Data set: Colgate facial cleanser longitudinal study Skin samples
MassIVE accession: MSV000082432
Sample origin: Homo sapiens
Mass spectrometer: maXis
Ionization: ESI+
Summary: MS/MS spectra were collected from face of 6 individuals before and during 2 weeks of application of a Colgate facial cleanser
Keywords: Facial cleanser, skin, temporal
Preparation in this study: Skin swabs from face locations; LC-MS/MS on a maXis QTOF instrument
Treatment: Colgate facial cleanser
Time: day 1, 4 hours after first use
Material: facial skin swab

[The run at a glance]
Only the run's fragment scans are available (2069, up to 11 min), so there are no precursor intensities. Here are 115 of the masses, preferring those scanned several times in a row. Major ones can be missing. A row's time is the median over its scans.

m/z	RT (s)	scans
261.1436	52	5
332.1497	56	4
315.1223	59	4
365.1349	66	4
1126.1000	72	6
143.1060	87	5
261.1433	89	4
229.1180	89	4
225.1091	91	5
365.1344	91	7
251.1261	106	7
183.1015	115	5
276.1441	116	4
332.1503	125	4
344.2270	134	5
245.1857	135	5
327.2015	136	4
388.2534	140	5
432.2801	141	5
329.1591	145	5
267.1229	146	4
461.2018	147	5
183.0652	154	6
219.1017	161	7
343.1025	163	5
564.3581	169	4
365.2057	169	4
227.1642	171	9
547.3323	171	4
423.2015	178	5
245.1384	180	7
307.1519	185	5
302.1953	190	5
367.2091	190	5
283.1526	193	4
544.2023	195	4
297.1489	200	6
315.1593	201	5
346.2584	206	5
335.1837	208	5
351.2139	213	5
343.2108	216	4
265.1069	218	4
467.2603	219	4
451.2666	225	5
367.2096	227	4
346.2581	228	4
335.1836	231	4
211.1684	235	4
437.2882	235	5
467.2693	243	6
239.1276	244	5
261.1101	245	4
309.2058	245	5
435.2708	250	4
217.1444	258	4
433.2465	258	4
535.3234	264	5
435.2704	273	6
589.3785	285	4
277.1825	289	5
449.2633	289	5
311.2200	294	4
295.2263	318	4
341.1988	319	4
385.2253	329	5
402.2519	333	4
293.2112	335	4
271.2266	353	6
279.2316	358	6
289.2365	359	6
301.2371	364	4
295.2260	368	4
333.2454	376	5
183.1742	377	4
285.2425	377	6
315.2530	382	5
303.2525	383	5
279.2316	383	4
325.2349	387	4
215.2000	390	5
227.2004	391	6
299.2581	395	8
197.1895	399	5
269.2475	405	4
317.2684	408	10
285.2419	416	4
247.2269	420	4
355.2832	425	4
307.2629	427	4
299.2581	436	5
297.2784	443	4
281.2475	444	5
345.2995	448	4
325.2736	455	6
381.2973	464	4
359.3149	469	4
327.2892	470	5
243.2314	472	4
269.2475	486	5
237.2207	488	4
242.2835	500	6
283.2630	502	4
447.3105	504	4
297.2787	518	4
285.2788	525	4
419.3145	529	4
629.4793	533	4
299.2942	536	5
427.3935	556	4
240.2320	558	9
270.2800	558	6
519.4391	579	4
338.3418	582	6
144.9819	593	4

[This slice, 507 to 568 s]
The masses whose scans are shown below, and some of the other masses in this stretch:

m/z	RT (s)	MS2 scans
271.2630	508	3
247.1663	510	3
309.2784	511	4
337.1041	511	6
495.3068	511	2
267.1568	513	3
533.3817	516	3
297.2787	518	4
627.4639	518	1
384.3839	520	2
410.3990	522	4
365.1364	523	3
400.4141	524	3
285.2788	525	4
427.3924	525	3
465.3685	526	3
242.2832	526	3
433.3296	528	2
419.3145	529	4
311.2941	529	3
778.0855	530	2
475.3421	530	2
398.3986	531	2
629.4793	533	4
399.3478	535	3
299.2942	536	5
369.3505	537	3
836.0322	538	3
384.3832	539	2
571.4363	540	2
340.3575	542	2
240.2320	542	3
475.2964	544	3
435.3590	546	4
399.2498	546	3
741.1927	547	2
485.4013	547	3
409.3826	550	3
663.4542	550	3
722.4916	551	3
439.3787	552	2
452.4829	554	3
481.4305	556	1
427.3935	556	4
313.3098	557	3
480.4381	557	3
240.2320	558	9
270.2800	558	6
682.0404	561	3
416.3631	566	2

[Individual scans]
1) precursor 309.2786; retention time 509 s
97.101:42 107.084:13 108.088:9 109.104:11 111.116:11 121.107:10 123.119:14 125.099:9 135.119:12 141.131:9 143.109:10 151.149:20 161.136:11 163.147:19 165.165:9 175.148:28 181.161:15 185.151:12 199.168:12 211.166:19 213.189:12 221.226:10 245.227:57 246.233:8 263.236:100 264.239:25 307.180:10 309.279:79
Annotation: Likely the lipid FA 18:2 ethyl ester (C20H36O2, [M+H]+).
Peak formulas, by exact mass: m/z 309.279 C20H37O2+ (precursor); m/z 263.236 C18H31O+; m/z 245.227 C18H29+; m/z 221.226 C16H29+; m/z 199.168 C12H23O2+; m/z 163.147 C12H19+; m/z 151.149 C11H19+; m/z 111.116 C8H15+; m/z 97.101 C7H13+

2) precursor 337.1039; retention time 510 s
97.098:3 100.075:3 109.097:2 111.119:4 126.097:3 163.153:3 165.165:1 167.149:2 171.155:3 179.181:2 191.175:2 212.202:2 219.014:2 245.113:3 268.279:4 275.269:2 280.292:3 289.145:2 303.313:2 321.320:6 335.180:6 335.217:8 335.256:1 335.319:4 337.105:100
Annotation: Tentative composition C18H18NaO5+. A better scan would help confirm this.

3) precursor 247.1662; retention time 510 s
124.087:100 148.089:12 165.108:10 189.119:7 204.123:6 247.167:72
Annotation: Tentative composition C12H19N6+.
Peak formulas, by exact mass: m/z 247.167 C12H19N6+ (precursor); m/z 204.123 C10H14N5+; m/z 124.087 C6H10N3+

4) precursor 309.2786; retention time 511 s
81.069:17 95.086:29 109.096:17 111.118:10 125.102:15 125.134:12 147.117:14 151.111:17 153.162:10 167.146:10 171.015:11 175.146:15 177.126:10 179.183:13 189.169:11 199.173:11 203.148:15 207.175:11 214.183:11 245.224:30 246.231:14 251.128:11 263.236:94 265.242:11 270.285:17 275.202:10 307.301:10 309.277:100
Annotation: A weak lead: FA 18:2 ethyl ester, C20H36O2, [M+H]+.

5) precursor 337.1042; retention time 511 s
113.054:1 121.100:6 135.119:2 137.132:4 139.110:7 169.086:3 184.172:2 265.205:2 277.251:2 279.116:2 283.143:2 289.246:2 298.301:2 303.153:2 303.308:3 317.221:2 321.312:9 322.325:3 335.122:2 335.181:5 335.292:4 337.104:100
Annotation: Tentative composition C18H18NaO5+.

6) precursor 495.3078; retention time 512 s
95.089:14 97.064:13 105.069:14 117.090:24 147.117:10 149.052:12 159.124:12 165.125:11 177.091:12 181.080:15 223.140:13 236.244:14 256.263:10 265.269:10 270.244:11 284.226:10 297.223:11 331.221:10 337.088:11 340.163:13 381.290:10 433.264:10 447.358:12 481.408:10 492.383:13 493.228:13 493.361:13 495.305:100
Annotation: Tentative composition C24H48O8P+. A better scan would help confirm this.

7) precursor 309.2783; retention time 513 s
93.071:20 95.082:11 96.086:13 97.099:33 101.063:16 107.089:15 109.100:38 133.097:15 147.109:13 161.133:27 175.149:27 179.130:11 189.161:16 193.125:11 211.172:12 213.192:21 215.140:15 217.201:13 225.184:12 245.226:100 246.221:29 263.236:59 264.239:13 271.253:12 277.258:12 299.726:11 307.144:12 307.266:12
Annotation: Likely formula C20H36O2 ([M+H]+, ion C20H37O2+). Much of the strong signal is not assigned to this ion.

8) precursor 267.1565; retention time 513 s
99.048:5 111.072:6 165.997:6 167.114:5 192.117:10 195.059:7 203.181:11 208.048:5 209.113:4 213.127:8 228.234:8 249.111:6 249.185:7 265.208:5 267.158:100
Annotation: Tentative composition C15H23O4+. A better scan would help confirm this.

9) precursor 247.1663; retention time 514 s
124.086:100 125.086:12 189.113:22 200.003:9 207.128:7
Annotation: The ion at 124.086 would be the monomer if this is a proton-bound dimer.

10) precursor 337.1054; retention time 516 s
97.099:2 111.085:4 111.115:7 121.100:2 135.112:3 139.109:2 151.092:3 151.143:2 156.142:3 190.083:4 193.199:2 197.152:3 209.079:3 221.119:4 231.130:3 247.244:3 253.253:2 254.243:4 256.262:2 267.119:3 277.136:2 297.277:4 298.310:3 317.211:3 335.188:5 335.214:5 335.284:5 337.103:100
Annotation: Tentative composition C18H18NaO5+. A better scan would help confirm this.

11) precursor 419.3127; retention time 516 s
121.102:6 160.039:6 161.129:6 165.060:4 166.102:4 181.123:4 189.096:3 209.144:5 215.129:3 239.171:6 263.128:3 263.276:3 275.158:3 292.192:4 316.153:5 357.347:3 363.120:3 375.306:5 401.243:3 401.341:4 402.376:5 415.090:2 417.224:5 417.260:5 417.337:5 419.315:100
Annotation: Tentative composition C26H43O4+. A better scan would help confirm this.

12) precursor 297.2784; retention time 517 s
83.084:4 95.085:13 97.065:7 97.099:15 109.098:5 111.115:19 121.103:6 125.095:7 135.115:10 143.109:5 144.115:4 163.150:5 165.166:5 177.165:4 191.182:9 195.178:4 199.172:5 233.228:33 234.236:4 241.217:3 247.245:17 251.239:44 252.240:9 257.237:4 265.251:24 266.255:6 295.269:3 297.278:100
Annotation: Composition C19H37O2+; not identified further. A better scan would help confirm this.

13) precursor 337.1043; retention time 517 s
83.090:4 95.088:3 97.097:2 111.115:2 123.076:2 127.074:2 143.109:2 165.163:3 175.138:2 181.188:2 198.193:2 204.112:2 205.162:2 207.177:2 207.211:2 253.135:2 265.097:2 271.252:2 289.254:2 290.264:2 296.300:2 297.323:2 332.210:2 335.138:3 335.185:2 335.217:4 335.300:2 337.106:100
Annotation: Tentative composition C18H18NaO5+. A better scan would help confirm this.

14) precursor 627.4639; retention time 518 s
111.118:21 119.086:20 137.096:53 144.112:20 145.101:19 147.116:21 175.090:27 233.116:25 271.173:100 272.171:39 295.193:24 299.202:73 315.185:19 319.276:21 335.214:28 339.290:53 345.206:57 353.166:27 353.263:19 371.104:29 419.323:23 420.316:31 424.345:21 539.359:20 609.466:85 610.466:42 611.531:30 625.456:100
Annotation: Small ions: 145.101 C11H13+, 144.112 C6H14N3O+, 119.086 C9H11+, 111.118 C8H15+.

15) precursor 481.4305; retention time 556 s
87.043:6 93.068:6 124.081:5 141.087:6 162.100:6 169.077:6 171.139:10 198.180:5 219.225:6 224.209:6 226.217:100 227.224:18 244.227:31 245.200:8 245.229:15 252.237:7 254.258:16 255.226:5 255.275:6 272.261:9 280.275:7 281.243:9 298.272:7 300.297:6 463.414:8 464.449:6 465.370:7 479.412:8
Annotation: Small ions: 171.139 C10H19O2+, 87.043 C4H7O2+.

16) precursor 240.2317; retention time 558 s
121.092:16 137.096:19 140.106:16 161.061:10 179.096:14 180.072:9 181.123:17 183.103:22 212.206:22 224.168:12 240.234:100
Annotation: Composition C15H30NO+; not identified further. A better scan would help confirm this.

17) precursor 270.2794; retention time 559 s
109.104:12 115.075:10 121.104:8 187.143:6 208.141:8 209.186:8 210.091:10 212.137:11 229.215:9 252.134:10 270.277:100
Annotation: Tentative composition C17H36NO+. A better scan would help confirm this.

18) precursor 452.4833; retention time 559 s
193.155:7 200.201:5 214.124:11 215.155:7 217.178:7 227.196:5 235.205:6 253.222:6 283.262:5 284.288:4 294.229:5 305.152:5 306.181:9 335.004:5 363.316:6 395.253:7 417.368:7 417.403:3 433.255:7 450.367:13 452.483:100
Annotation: Tentative composition C30H62NO+. A better scan would help confirm this.

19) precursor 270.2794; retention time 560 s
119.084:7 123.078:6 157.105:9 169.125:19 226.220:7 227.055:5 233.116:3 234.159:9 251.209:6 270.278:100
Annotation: Tentative composition C17H36NO+. A better scan would help confirm this.

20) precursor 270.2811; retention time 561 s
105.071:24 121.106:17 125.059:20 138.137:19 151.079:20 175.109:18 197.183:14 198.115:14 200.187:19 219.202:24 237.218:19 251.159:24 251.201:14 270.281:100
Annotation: Tentative composition C17H36NO+. A better scan would help confirm this. Much of the strong signal is not assigned to this ion.

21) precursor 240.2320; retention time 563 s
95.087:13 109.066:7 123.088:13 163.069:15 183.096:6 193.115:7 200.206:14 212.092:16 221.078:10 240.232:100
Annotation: Tentative composition C15H30NO+. A better scan would help confirm this.

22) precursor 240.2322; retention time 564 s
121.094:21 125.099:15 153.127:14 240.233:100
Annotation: Tentative composition C15H30NO+.

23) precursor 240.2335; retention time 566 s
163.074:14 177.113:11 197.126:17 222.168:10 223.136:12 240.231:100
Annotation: Tentative composition C15H30NO+. A better scan would help confirm this.

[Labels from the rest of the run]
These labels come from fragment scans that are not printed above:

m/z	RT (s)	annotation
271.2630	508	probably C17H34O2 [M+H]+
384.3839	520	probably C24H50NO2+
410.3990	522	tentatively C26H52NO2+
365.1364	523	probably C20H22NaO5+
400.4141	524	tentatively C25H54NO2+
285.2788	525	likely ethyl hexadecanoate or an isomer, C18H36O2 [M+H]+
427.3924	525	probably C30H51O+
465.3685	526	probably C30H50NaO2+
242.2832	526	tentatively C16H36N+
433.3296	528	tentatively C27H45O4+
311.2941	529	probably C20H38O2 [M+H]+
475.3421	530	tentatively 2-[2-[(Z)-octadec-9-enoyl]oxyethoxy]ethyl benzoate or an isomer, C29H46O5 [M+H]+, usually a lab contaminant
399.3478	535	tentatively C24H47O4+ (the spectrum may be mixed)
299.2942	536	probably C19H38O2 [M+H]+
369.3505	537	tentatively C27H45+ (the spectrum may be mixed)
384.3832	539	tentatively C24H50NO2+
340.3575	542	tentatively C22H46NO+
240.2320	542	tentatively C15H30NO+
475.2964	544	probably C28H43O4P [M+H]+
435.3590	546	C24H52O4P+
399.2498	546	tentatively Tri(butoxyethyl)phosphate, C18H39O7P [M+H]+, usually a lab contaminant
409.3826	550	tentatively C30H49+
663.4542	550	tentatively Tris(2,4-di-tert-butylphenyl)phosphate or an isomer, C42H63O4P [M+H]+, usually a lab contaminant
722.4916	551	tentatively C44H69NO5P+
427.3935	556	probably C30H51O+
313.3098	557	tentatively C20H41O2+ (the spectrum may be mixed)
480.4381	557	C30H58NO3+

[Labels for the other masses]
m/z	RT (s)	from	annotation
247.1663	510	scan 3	tentatively C12H19N6+
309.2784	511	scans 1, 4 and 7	likely FA 18:2 ethyl ester, C20H36O2 [M+H]+
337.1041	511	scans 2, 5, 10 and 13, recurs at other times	tentatively C18H18NaO5+ (perhaps background, or a peak's tail)
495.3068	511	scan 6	tentatively C24H48O8P+
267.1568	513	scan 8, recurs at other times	tentatively C15H23O4+ (perhaps background, or a peak's tail)
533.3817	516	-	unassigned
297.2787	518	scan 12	probably C19H37O2+
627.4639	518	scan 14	unassigned
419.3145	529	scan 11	tentatively C26H43O4+
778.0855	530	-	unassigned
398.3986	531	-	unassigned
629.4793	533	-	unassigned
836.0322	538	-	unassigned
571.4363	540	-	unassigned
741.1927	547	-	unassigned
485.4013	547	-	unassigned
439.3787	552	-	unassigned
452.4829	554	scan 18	tentatively C30H62NO+
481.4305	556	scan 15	unassigned
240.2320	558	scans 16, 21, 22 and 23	probably C15H30NO+
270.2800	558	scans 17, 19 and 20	tentatively C17H36NO+
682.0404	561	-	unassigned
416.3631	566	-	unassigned